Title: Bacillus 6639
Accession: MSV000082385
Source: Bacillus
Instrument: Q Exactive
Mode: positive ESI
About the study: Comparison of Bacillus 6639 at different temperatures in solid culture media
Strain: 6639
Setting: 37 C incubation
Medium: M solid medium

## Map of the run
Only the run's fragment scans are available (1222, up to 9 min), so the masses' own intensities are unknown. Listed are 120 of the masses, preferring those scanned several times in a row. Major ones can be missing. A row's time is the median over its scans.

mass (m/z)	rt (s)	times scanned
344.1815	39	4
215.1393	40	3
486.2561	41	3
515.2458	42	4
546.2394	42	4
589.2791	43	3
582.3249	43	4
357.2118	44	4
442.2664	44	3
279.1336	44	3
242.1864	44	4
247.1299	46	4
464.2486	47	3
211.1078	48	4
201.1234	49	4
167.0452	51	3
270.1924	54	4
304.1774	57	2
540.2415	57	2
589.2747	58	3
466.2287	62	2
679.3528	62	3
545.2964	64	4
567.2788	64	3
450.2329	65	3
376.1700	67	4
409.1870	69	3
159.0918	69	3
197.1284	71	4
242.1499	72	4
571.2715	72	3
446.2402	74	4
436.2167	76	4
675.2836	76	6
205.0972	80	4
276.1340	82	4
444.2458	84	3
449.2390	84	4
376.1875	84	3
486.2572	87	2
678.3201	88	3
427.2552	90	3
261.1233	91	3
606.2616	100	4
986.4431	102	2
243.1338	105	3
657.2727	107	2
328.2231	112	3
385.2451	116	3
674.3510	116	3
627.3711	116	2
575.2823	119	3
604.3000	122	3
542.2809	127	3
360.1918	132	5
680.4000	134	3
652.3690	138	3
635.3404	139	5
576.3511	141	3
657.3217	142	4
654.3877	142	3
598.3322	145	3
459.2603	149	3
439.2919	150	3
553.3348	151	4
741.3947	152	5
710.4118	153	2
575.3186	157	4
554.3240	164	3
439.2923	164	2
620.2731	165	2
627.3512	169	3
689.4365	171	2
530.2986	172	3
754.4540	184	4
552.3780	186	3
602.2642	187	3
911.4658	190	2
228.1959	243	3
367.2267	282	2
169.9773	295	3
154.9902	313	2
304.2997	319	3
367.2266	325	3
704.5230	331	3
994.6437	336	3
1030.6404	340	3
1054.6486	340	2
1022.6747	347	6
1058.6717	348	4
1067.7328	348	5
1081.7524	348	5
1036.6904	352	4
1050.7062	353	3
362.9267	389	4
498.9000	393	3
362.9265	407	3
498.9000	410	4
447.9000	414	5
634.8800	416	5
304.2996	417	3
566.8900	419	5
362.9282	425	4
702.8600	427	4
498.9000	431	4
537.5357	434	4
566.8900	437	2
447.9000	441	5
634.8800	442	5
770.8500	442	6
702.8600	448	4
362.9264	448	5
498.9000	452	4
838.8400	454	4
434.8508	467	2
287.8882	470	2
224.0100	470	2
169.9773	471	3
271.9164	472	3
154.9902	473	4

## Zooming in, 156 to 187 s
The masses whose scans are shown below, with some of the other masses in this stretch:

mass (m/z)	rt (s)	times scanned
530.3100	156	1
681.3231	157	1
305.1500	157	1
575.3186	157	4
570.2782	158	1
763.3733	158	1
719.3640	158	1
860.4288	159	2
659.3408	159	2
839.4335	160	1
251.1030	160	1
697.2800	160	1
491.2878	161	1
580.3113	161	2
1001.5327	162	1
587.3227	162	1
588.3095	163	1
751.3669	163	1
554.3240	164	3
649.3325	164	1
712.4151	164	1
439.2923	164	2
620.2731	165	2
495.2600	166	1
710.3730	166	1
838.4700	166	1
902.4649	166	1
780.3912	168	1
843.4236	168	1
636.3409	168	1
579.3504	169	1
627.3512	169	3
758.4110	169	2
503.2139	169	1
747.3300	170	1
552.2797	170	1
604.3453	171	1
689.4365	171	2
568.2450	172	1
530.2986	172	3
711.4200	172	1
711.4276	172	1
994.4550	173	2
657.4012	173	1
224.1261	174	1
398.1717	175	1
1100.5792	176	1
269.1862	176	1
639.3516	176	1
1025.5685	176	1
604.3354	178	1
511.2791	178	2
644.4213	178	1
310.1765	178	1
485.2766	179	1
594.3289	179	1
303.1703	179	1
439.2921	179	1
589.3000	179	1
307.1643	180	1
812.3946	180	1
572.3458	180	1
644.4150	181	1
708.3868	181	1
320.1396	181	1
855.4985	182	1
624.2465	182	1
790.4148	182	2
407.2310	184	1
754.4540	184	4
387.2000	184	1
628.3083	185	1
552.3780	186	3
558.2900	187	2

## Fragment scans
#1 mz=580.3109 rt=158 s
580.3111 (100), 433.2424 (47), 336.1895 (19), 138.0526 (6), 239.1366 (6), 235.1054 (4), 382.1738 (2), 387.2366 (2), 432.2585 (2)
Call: Likely CC(C)C(N)C(=O)NC(C(=O)N1CCCC1C(=O)N1CCCC1C(=O)NC(Cc1ccccc1)C(=O)O)C(C)C or a close isomer (C29H43N5O6, [M+Na]+). Confidence 0.78. Likely class: Polypeptides.
Peaks: 580.3111: C29H43N5NaO6+ (precursor); 433.2424: C20H34N4NaO5+; 387.2366: C19H32N4NaO3+; 382.1738: C19H25N3NaO4+; 336.1895: C15H27N3NaO4+; 239.1366: C10H20N2NaO3+; 235.1054: C10H16N2NaO3+; 138.0526: C5H9NNaO2+

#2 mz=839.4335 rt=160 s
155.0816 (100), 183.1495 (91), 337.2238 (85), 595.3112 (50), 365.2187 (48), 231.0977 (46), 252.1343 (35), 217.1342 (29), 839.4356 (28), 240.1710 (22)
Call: Ion formula probably C41H59N8O11+. Confidence 0.61.
Structure candidates for C41H58N8O11 [M+H]+, most likely first: 13% CCC(C)C(NC(=O)C1CCCN1C(=O)CNC(=O)C1CCCN1C(=O)C(Cc1ccccc1)NC(=O)C1CCCN1)C(=O)N1CCCC1C(=O)NC(CC(=O)O)C(=O)O (in silico); 87% none of these
Peaks: 839.4356: C41H59N8O11+ (precursor); 337.2238: C17H29N4O3+; 252.1343: C12H18N3O3+; 240.1710: C12H22N3O2+; 231.0977: C9H15N2O5+; 217.1342: C13H17N2O+; 183.1495: C10H19N2O+; 155.0816: C7H11N2O2+

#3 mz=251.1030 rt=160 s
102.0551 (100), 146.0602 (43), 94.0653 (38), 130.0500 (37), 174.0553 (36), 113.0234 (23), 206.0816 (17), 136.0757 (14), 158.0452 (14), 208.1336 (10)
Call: Tentatively methyl 4-(2-aminophenyl)-2-formamido-4-oxobutanoate, COC(=O)C(CC(=O)c1ccccc1N)NC=O or a related isomer (C12H14N2O4, [M+H]+). Confidence 0.51.
Structure candidates for C12H14N2O4 [M+H]+, most likely first: 34% methyl 4-(2-aminophenyl)-2-formamido-4-oxobutanoate, COC(=O)C(CC(=O)c1ccccc1N)NC=O; 66% none of these
Peaks: 206.0816: C11H12NO3+ (loss of CH3NO); 174.0553: C10H8NO2+ (loss of C2H7NO2); 158.0452: C6H8NO4+ (loss of C6H7N); 146.0602: C9H8NO+; 136.0757: C8H10NO+; 130.0500: C5H8NO3+; 113.0234: C5H5O3+; 102.0551: C4H8NO2+; 94.0653: C6H8N+

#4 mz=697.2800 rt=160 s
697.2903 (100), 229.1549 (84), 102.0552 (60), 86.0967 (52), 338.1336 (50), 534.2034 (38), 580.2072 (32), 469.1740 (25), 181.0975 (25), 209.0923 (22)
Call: Low-mass fragments fit 102.0552 C4H8NO2+, 86.0967 C5H12N+. No confident formula. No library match.

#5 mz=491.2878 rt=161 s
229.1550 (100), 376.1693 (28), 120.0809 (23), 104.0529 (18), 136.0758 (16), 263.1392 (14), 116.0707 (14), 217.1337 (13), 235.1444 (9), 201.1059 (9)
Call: Low-mass fragments fit 136.0758 C8H10NO+, 120.0809 C8H10N+, 116.0707 C5H10NO2+. Tentative formulas, best first: C23H44N2O7P+ 0.44. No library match.

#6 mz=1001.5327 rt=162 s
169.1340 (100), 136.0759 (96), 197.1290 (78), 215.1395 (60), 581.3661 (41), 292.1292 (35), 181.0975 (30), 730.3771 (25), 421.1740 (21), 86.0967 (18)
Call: Ion C47H73N10O14+, likely [M+H]+ of C47H72N10O14; structure open. Confidence 0.86.
Structure candidates for C47H72N10O14 [M+H]+, most likely first: 43% CC(C)CC(NC(=O)C(NC(=O)C1CCCN1C(=O)C(CCC(=O)O)NC(=O)C(CCC(N)=O)NC(=O)C(N)Cc1ccc(O)cc1)C(C)C)C(=O)NCC(=O)N1CCCC1C(=O)NC(C(=O)O)C(C)C; 57% none of these
Peaks: 292.1292: C14H18N3O4+; 215.1395: C10H19N2O3+; 197.1290: C10H17N2O2+; 181.0975: C9H13N2O2+; 169.1340: C9H17N2O+; 136.0759: C8H10NO+; 86.0967: C5H12N+

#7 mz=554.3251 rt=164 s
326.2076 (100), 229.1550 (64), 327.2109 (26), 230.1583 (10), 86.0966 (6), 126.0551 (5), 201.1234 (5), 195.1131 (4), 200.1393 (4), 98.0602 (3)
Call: Low-mass fragments fit 126.0551 C6H8NO2+, 86.0966 C5H12N+. No confident formula. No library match.

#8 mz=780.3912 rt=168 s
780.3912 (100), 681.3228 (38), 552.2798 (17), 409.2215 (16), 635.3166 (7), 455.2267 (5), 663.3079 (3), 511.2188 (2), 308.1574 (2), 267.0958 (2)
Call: Ion C37H55N7NaO10+, likely [M+Na]+ of C37H55N7O10; structure open. Confidence 0.99. Likely class: Carboxylic acids and derivatives.
Structure candidates for C37H55N7O10 [M+Na]+, most likely first: 21% CC(NC(=O)C(N)C(C)C)C(=O)N1CCCC1C(=O)NC(Cc1ccccc1)C(=O)N1CCCC1C(=O)NC(CCC(=O)O)C(=O)NC(C(=O)O)C(C)C (in silico); 79% none of these
Peaks: 780.3912: C37H55N7NaO10+ (precursor); 635.3166: C31H44N6NaO7+; 511.2188: C26H31N4O7+

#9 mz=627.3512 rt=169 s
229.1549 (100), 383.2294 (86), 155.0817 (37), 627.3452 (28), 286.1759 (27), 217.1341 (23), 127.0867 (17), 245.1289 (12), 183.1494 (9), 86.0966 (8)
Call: Likely Isoleucine, L-prolyl-phenylalanyl-prolylglycyl-prolyl-, CCC(C)C(NC(=O)C1CCCN1C(=O)CNC(=O)C1CCCN1C(=O)C(Cc1ccccc1)NC(=O)C1CCCN1)C(=O)O or a close isomer (C32H46N6O7, [M+H]+). Confidence 0.72.
Peaks: 627.3452: C32H47N6O7+ (precursor); 383.2294: C18H31N4O5+; 286.1759: C13H24N3O4+; 245.1289: C14H17N2O2+; 229.1549: C11H21N2O3+; 217.1341: C13H17N2O+; 183.1494: C10H19N2O+; 155.0817: C7H11N2O2+; 127.0867: C6H11N2O+; 86.0966: C5H12N+

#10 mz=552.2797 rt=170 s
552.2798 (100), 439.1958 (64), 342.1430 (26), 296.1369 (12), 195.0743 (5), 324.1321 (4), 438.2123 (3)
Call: Tentatively CC(C)CC(NC(=O)C1CCCN1C(=O)C(Cc1ccccc1)NC(=O)C1CCCN1C(=O)CN)C(=O)O or a related isomer (C27H39N5O6, [M+Na]+). Confidence 0.52.
Peaks: 552.2798: C27H39N5NaO6+ (precursor); 439.1958: C21H28N4NaO5+; 342.1430: C16H21N3NaO4+; 324.1321: C16H19N3NaO3+; 296.1369: C15H19N3NaO2+; 195.0743: C7H12N2NaO3+

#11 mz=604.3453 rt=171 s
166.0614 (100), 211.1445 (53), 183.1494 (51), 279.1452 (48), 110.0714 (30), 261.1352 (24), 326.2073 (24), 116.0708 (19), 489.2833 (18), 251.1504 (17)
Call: Ion C29H46N7O7+, likely [M+H]+ of C29H45N7O7; structure open. Confidence 0.97. Likely class: Polypeptides.
Peaks: 326.2073: C16H28N3O4+; 279.1452: C13H19N4O3+; 261.1352: C13H17N4O2+; 251.1504: C12H19N4O2+; 211.1445: C11H19N2O2+; 183.1494: C10H19N2O+; 166.0614: C7H8N3O2+; 116.0708: C5H10NO2+; 110.0714: C5H8N3+

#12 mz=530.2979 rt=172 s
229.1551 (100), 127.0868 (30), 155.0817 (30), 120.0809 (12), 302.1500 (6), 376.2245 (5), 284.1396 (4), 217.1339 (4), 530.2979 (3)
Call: Appears at about the same time as scan 10, and together they fit one molecule, C27H39N5O6, as [M+Na]+ there and [M+H]+ here. The ion is then C27H40N5O6+.
Structure candidates for C27H39N5O6 [M+H]+, most likely first: 49% CCC(C)C(NC(=O)C1CCCN1C(=O)C(Cc1ccccc1)NC(=O)C1CCCN1C(=O)CN)C(=O)O; 21% CC(C)CC(NC(=O)C1CCCN1C(=O)C(Cc1ccccc1)NC(=O)C1CCCN1C(=O)CN)C(=O)O; 30% none of these
Peaks: 530.2979: C27H40N5O6+ (precursor); 302.1500: C16H20N3O3+; 229.1551: C11H21N2O3+; 155.0817: C7H11N2O2+; 127.0868: C6H11N2O+; 120.0809: C8H10N+

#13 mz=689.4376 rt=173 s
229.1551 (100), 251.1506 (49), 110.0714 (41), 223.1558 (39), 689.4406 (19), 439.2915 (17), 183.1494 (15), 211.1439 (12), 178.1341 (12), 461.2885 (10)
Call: Tentatively CC(C)CC(NC(=O)C1CCCN1C(=O)C(CC(C)C)NC(=O)C1CCCN1C(=O)C(CC(C)C)NC(=O)C(N)Cc1cnc[nH]1)C(=O)O or a related isomer (C34H56N8O7, [M+H]+). Confidence 0.51.
Structure candidates for C34H56N8O7 [M+H]+, most likely first: 31% CC(C)CC(NC(=O)C1CCCN1C(=O)C(CC(C)C)NC(=O)C1CCCN1C(=O)C(CC(C)C)NC(=O)C(N)Cc1cnc[nH]1)C(=O)O; 4% CC(C)CC(N)C(=O)NC(Cc1cnc[nH]1)C(=O)NC(CC(C)C)C(=O)N1CCCC1C(=O)NC(CC(C)C)C(=O)N1CCCC1C(=O)O; 65% none of these
Peaks: 689.4406: C34H57N8O7+ (precursor); 439.2915: C22H39N4O5+; 251.1506: C12H19N4O2+; 229.1551: C11H21N2O3+; 223.1558: C11H19N4O+; 211.1439: C11H19N2O2+; 183.1494: C10H19N2O+; 178.1341: C10H16N3+; 110.0714: C5H8N3+

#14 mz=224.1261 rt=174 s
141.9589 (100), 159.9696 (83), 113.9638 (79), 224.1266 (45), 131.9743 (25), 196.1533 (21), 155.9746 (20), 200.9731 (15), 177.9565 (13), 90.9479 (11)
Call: Reads as inorganic or metal-containing ion. Confidence 0.80.

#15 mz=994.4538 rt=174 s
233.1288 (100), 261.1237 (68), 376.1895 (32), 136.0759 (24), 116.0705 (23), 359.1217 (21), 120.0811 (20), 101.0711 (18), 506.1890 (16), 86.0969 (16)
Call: Low-mass fragments fit 136.0759 C8H10NO+, 120.0811 C8H10N+, 116.0705 C5H10NO2+, 101.0711 C4H9N2O+, 86.0969 C5H12N+. No confident formula. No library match.

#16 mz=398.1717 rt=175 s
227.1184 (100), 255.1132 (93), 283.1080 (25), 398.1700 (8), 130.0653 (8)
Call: Ion C21H24N3O5+, likely [M+H]+ of C21H23N3O5; structure open. Confidence 0.95.
Peaks: 398.1700: C21H24N3O5+ (precursor); 283.1080: C16H15N2O3+; 255.1132: C15H15N2O2+; 227.1184: C14H15N2O+; 130.0653: C9H8N+

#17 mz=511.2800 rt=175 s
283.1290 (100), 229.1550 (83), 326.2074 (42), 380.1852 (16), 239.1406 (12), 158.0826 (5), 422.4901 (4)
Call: Ion formula probably C29H39N2O6+. May be an in-source fragment. Confidence 0.89.
Peaks: 380.1852: C23H26NO4+; 283.1290: C13H19N2O5+; 229.1550: C11H21N2O3+

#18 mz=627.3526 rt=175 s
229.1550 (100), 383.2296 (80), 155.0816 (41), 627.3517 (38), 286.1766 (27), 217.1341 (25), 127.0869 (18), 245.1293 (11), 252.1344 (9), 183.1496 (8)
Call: Likely Isoleucine, L-prolyl-phenylalanyl-prolylglycyl-prolyl-, CCC(C)C(NC(=O)C1CCCN1C(=O)CNC(=O)C1CCCN1C(=O)C(Cc1ccccc1)NC(=O)C1CCCN1)C(=O)O or a close isomer (C32H46N6O7, [M+H]+). Confidence 0.72. Likely class: Polypeptides.
Peaks: 627.3517: C32H47N6O7+ (precursor); 383.2296: C18H31N4O5+; 286.1766: C13H24N3O4+; 252.1344: C12H18N3O3+; 245.1293: C14H17N2O2+; 229.1550: C11H21N2O3+; 217.1341: C13H17N2O+; 183.1496: C10H19N2O+; 155.0816: C7H11N2O2+; 127.0869: C6H11N2O+

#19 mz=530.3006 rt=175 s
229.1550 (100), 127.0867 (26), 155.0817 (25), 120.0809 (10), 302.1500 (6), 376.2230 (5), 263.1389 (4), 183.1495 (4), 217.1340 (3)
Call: Elutes with scan 10, and together they fit one molecule, C27H39N5O6, as [M+Na]+ there and [M+H]+ here. Going by this scan only: Low-mass fragments fit 155.0817 C7H11N2O2+, 127.0867 C6H11N2O+, 120.0809 C8H10N+. Tentative formulas, best first: C32H40N3O4+ 0.13. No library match.

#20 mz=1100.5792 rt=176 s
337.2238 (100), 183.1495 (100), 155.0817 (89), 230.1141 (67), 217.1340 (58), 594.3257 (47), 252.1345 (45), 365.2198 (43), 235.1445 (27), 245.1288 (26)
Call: Tentatively CCC(C)C(NC(=O)C1CCCN1C(=O)CNC(=O)C1CCCN1C(=O)C(Cc1ccccc1)NC(=O)C1CCCN1C(=O)C(Cc1ccc(O)cc1)NC(=O)C(N)C(C)C)C(=O)N1CCCC1C(=O)NC(CC(N)=O)C(=O)O or a related isomer (C55H77N11O13, [M+H]+). Confidence 0.51.
Structure candidates for C55H77N11O13 [M+H]+, most likely first: 20% CCC(C)C(NC(=O)C1CCCN1C(=O)CNC(=O)C1CCCN1C(=O)C(Cc1ccccc1)NC(=O)C1CCCN1C(=O)C(Cc1ccc(O)cc1)NC(=O)C(N)C(C)C)C(=O)N1CCCC1C(=O)NC(CC(N)=O)C(=O)O; 80% none of these
Peaks: 365.2198: C19H25N8+; 337.2238: C17H29N4O3+; 252.1345: C12H18N3O3+; 245.1288: C14H17N2O2+; 235.1445: C13H19N2O2+; 217.1340: C13H17N2O+; 183.1495: C10H19N2O+; 155.0817: C7H11N2O2+

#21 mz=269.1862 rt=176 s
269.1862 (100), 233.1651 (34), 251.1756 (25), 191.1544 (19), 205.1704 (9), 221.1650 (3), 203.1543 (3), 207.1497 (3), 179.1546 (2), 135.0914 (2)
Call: Ion C14H25N2O3+, likely [M+H]+ of C14H24N2O3; structure open. Confidence 0.88. Likely class: Diazines.
Peaks: 269.1862: C14H25N2O3+ (precursor); 251.1756: C14H23N2O2+ (loss of H2O); 233.1651: C14H21N2O+ (loss of 2 H2O); 221.1650: C13H21N2O+ (loss of CH4O2); 207.1497: C12H19N2O+ (loss of C2H6O2); 205.1704: C13H21N2+ (loss of CH2O2 + H2O); 203.1543: C13H19N2+; 191.1544: C12H19N2+ (loss of C2H6O3); 179.1546: C11H19N2+ (loss of C3H6O3); 135.0914: C8H11N2+

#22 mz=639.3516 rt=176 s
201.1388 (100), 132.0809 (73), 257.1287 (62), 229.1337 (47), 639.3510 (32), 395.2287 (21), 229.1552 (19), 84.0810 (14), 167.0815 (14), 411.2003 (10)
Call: Ion C33H47N6O7+, likely [M+H]+ of C33H46N6O7; structure open. Confidence 0.97.
Peaks: 639.3510: C33H47N6O7+ (precursor); 395.2287: C19H31N4O5+; 257.1287: C15H17N2O2+; 229.1552: C11H21N2O3+; 229.1337: C14H17N2O+; 201.1388: C13H17N2+; 167.0815: C8H11N2O2+; 132.0809: C9H10N+; 84.0810: C5H10N+

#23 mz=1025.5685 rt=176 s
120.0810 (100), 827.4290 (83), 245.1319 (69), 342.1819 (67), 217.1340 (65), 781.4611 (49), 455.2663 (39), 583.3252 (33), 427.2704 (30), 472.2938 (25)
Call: Ion formula probably C50H77N10O13+. Confidence 0.53.
Peaks: 472.2938: C26H34N9+; 342.1819: C19H24N3O3+; 217.1340: C13H17N2O+; 120.0810: C8H10N+

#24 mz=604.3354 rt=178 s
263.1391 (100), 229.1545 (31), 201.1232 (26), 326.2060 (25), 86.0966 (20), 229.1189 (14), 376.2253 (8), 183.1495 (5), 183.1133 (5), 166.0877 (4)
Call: Ion C30H46N5O8+, likely [M+H]+ of C30H45N5O8; structure open. Confidence 0.96.
Structure candidates for C30H45N5O8 [M+H]+, most likely first: 14% CC(C)CC(NC(=O)C(NC(=O)C(N)CCC(=O)O)C(C)C)C(=O)N1CCCC1C(=O)NC(Cc1ccccc1)C(=O)O (in silico); 7% CCC(C)C(NC(=O)C(NC(=O)C(N)CCC(=O)O)C(C)C)C(=O)N1CCCC1C(=O)NC(Cc1ccccc1)C(=O)O (in silico); 79% none of these
Peaks: 263.1391: C14H19N2O3+; 229.1545: C11H21N2O3+; 229.1189: C10H17N2O4+; 201.1232: C9H17N2O3+; 183.1495: C10H19N2O+; 183.1133: C9H15N2O2+; 86.0966: C5H12N+

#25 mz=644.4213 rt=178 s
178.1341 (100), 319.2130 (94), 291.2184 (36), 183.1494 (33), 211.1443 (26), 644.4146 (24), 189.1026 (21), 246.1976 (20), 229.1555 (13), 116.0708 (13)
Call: Low-mass fragments fit 116.0708 C5H10NO2+. No confident formula. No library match.

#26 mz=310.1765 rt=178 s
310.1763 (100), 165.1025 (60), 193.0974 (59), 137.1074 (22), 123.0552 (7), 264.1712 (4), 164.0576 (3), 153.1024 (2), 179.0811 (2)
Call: Ion C15H24N3O4+, likely [M+H]+ of C15H23N3O4; structure open. Confidence 0.86.
Peaks: 310.1763: C15H24N3O4+ (precursor); 264.1712: C14H22N3O2+ (loss of CH2O2); 193.0974: C10H13N2O2+; 165.1025: C9H13N2O+; 137.1074: C8H13N2+; 123.0552: C6H7N2O+

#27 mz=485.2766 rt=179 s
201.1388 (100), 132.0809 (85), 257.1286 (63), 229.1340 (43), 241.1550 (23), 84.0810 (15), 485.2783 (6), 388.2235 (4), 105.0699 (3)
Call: Ion C26H37N4O5+, likely [M+H]+ of C26H36N4O5; structure open. Confidence 0.94.
Peaks: 485.2783: C26H37N4O5+ (precursor); 257.1286: C15H17N2O2+; 241.1550: C12H21N2O3+; 229.1340: C14H17N2O+; 201.1388: C13H17N2+; 132.0809: C9H10N+; 84.0810: C5H10N+

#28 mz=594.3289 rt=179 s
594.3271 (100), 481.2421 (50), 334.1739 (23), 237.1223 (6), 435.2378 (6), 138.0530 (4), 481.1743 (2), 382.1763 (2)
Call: Tentatively CC(C)CC(NC(=O)C(Cc1ccccc1)NC(=O)C1CCCN1C(=O)C1CCCN1C(=O)C(N)C(C)C)C(=O)O or a related isomer (C30H45N5O6, [M+Na]+). Confidence 0.52.
Structure candidates for C30H45N5O6 [M+Na]+, most likely first: 37% CC(C)CC(NC(=O)C(Cc1ccccc1)NC(=O)C1CCCN1C(=O)C1CCCN1C(=O)C(N)C(C)C)C(=O)O; 7% CCC(C)C(NC(=O)C(Cc1ccccc1)NC(=O)C1CCCN1C(=O)C1CCCN1C(=O)C(N)C(C)C)C(=O)O (in silico); 56% none of these
Peaks: 594.3271: C30H45N5NaO6+ (precursor); 481.2421: C24H34N4NaO5+; 334.1739: C15H25N3NaO4+; 237.1223: C10H15N5O2+•; 138.0530: C5H9NNaO2+

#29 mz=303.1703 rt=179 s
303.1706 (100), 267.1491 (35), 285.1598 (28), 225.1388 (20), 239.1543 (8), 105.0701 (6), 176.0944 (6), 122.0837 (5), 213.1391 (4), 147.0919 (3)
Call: Ion C17H23N2O3+, likely [M+H]+ of C17H22N2O3; structure open. Confidence 0.99.
Peaks: 303.1706: C17H23N2O3+ (precursor); 285.1598: C17H21N2O2+ (loss of H2O); 267.1491: C17H19N2O+ (loss of 2 H2O); 239.1543: C16H19N2+ (loss of CH2O2 + H2O); 225.1388: C15H17N2+ (loss of C2H6O3); 213.1391: C14H17N2+ (loss of C3H6O3); 176.0944: C10H12N2O+•; 147.0919: C9H11N2+; 122.0837: C7H10N2+•; 105.0701: C8H9+

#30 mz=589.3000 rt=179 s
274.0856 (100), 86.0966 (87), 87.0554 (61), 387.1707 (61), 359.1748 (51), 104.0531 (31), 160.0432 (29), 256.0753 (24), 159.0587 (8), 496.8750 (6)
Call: Low-mass fragments fit 87.0554 C3H7N2O+, 86.0966 C5H12N+. No confident formula. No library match.

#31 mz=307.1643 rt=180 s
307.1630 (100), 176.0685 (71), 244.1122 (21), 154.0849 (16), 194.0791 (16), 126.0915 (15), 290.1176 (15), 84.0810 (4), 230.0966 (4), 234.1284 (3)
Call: Ion formula probably C14H24N2NaO4+. Confidence 0.51.
Peaks: 307.1630: C14H24N2NaO4+ (precursor); 194.0791: C8H13NNaO3+; 176.0685: C8H11NNaO2+; 126.0915: C7H12NO+; 84.0810: C5H10N+

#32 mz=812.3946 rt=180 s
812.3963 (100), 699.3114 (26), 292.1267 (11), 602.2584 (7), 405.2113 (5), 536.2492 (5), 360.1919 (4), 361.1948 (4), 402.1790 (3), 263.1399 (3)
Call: Tentatively CCC(C)C(NC(=O)C1CCCN1C(=O)CNC(=O)C1CCCN1C(=O)C(Cc1ccccc1)NC(=O)C1CCCN1C(=O)C(N)Cc1ccc(O)cc1)C(=O)O or a related isomer (C41H55N7O9, [M+Na]+). Confidence 0.59.
Peaks: 812.3963: C41H55N7NaO9+ (precursor); 699.3114: C35H44N6NaO8+; 402.1790: C22H25N3NaO3+; 292.1267: C12H19N3NaO4+

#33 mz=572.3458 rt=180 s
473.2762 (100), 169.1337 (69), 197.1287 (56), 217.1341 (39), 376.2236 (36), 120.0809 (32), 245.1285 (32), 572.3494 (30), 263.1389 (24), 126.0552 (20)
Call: Comes out with scan 28, and the two masses fit one molecule, C30H45N5O6, as [M+Na]+ there and [M+H]+ here. Tentatively CC(C)CC(NC(=O)C(Cc1ccccc1)NC(=O)C1CCCN1C(=O)C1CCCN1C(=O)C(N)C(C)C)C(=O)O or a related isomer (C30H45N5O6, [M+H]+). Confidence 0.57.
Peaks: 572.3494: C30H46N5O6+ (precursor); 473.2762: C25H37N4O5+ (loss of C5H9NO); 376.2236: C20H30N3O4+; 263.1389: C14H19N2O3+; 245.1285: C14H17N2O2+; 217.1341: C13H17N2O+; 197.1287: C10H17N2O2+; 169.1337: C9H17N2O+; 126.0552: C6H8NO2+; 120.0809: C8H10N+

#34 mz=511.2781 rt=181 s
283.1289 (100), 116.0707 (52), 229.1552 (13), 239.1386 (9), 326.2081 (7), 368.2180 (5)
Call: Ion formula probably C24H39N4O8+. Confidence 0.66.
Peaks: 368.2180: C18H30N3O5+; 326.2081: C16H28N3O4+; 283.1289: C13H19N2O5+; 239.1386: C12H19N2O3+; 229.1552: C11H21N2O3+; 116.0707: C5H10NO2+

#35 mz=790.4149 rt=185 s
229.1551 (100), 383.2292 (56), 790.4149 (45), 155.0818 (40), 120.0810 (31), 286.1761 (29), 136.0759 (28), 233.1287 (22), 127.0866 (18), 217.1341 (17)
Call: Appears at about the same time as scan 32, and together they fit one molecule, C41H55N7O9, as [M+Na]+ there and [M+H]+ here. Likely CCC(C)C(NC(=O)C1CCCN1C(=O)CNC(=O)C1CCCN1C(=O)C(Cc1ccccc1)NC(=O)C1CCCN1C(=O)C(N)Cc1ccc(O)cc1)C(=O)O or a close isomer (C41H55N7O9, [M+H]+). Confidence 0.72.
Peaks: 790.4149: C41H56N7O9+ (precursor); 383.2292: C18H31N4O5+; 286.1761: C13H24N3O4+; 233.1287: C13H17N2O2+; 229.1551: C11H21N2O3+; 217.1341: C13H17N2O+; 155.0818: C7H11N2O2+; 136.0759: C8H10NO+; 127.0866: C6H11N2O+; 120.0810: C8H10N+

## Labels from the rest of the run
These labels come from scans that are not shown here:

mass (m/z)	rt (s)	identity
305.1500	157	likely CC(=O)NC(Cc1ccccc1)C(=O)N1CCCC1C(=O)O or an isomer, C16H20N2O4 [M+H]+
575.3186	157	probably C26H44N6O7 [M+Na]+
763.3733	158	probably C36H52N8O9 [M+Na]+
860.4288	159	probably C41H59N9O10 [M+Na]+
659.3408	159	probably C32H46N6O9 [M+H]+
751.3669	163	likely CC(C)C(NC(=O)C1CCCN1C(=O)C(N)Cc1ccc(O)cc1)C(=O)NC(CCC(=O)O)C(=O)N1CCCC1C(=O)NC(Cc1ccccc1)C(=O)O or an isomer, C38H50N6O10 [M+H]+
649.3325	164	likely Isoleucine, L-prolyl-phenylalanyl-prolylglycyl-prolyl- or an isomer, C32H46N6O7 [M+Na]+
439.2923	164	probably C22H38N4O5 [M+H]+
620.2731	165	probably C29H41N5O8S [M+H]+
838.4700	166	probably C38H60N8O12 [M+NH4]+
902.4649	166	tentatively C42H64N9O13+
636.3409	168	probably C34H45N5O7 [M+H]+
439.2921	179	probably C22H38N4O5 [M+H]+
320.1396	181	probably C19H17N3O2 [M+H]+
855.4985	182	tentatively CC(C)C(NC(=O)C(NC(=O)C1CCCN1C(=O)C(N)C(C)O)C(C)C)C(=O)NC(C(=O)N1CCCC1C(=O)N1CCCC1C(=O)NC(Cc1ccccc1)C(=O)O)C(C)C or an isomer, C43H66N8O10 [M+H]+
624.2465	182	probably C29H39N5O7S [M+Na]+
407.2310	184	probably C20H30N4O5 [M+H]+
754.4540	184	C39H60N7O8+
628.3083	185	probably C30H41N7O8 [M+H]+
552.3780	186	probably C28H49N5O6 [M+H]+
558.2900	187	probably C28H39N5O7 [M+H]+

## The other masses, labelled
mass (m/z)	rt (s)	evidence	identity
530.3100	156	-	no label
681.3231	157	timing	probably [M+Na]+ of the molecule that gives 659.3408 (C32H46N6O9)
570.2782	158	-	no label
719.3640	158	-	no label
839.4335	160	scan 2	tentatively C41H59N8O11+
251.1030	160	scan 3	tentatively methyl 4-(2-aminophenyl)-2-formamido-4-oxobutanoate or an isomer, C12H14N2O4 [M+H]+
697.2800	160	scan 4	no label
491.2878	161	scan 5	no label
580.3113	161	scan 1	likely CC(C)C(N)C(=O)NC(C(=O)N1CCCC1C(=O)N1CCCC1C(=O)NC(Cc1ccccc1)C(=O)O)C(C)C or an isomer, C29H43N5O6 [M+Na]+
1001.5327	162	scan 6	probably C47H72N10O14 [M+H]+
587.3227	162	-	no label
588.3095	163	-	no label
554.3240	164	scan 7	no label
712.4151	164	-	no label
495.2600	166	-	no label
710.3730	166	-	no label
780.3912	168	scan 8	probably C37H55N7O10 [M+Na]+
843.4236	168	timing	probably [M+Na]+ of the molecule that gives 838.4700 (C38H60N8O12)
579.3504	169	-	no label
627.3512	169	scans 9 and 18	likely Isoleucine, L-prolyl-phenylalanyl-prolylglycyl-prolyl- or an isomer, C32H46N6O7 [M+H]+
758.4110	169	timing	probably [M+H]+ of the molecule that gives 780.3912 (C37H55N7O10)
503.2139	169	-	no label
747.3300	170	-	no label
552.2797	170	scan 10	tentatively CC(C)CC(NC(=O)C1CCCN1C(=O)C(Cc1ccccc1)NC(=O)C1CCCN1C(=O)CN)C(=O)O or an isomer, C27H39N5O6 [M+Na]+
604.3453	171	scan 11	probably C29H45N7O7 [M+H]+
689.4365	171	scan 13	tentatively CC(C)CC(NC(=O)C1CCCN1C(=O)C(CC(C)C)NC(=O)C1CCCN1C(=O)C(CC(C)C)NC(=O)C(N)Cc1cnc[nH]1)C(=O)O or an isomer, C34H56N8O7 [M+H]+
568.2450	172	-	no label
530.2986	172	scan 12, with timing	probably [M+H]+ of the molecule that gives 552.2797 (C27H39N5O6)
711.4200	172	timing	probably [M+Na]+ of the molecule that gives 689.4365 (C34H56N8O7)
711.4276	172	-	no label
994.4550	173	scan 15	no label
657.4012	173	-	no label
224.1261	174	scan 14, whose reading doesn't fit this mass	no label
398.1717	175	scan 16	probably C21H23N3O5 [M+H]+
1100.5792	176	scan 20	tentatively CCC(C)C(NC(=O)C1CCCN1C(=O)CNC(=O)C1CCCN1C(=O)C(Cc1ccccc1)NC(=O)C1CCCN1C(=O)C(Cc1ccc(O)cc1)NC(=O)C(N)C(C)C)C(=O)N1CCCC1C(=O)NC(CC(N)=O)C(=O)O or an isomer, C55H77N11O13 [M+H]+
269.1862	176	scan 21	probably C14H24N2O3 [M+H]+
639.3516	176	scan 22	probably C33H46N6O7 [M+H]+
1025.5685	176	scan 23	tentatively C50H77N10O13+
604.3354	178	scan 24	probably C30H45N5O8 [M+H]+
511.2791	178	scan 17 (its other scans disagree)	tentatively C29H39N2O6+
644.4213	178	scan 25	no label
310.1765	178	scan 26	probably C15H23N3O4 [M+H]+
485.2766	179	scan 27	probably C26H36N4O5 [M+H]+
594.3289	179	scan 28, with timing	probably [M+Na]+ of the molecule that gives 572.3458 (C30H45N5O6)
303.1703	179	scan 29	probably C17H22N2O3 [M+H]+
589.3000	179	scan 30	no label
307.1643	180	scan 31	tentatively C14H24N2NaO4+
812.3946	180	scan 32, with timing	probably [M+Na]+ of the molecule that gives 790.4148 (C41H55N7O9)
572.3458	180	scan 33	tentatively CC(C)CC(NC(=O)C(Cc1ccccc1)NC(=O)C1CCCN1C(=O)C1CCCN1C(=O)C(N)C(C)C)C(=O)O or an isomer, C30H45N5O6 [M+H]+
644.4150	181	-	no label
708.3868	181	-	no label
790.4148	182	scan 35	likely CCC(C)C(NC(=O)C1CCCN1C(=O)CNC(=O)C1CCCN1C(=O)C(Cc1ccccc1)NC(=O)C1CCCN1C(=O)C(N)Cc1ccc(O)cc1)C(=O)O or an isomer, C41H55N7O9 [M+H]+
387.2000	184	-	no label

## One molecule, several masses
- At 159 s, 2 masses probably come from one molecule, C32H46N6O9: 659.3408 [M+H]+ and 681.3231 [M+Na]+.
- At 166 s, 2 masses probably come from one molecule, C38H60N8O12: 838.4700 [M+NH4]+ and 843.4236 [M+Na]+.
- At 168 s, 2 masses probably come from one molecule, C37H55N7O10: 780.3912 [M+Na]+ and 758.4110 [M+H]+.
- At 170 s, 2 masses probably come from one molecule, tentatively CC(C)CC(NC(=O)C1CCCN1C(=O)C(Cc1ccccc1)NC(=O)C1CCCN1C(=O)CN)C(=O)O or an isomer (C27H39N5O6): 552.2797 [M+Na]+ and 530.2986 [M+H]+.
- At 171 s, 2 masses probably come from one molecule, tentatively CC(C)CC(NC(=O)C1CCCN1C(=O)C(CC(C)C)NC(=O)C1CCCN1C(=O)C(CC(C)C)NC(=O)C(N)Cc1cnc[nH]1)C(=O)O or an isomer (C34H56N8O7): 689.4365 [M+H]+ and 711.4200 [M+Na]+.
- At 180 s, 2 masses probably come from one molecule, tentatively CC(C)CC(NC(=O)C(Cc1ccccc1)NC(=O)C1CCCN1C(=O)C1CCCN1C(=O)C(N)C(C)C)C(=O)O or an isomer (C30H45N5O6): 572.3458 [M+H]+ and 594.3289 [M+Na]+.
- At 182 s, 2 masses probably come from one molecule, likely CCC(C)C(NC(=O)C1CCCN1C(=O)CNC(=O)C1CCCN1C(=O)C(Cc1ccccc1)NC(=O)C1CCCN1C(=O)C(N)Cc1ccc(O)cc1)C(=O)O or an isomer (C41H55N7O9): 790.4148 [M+H]+ and 812.3946 [M+Na]+.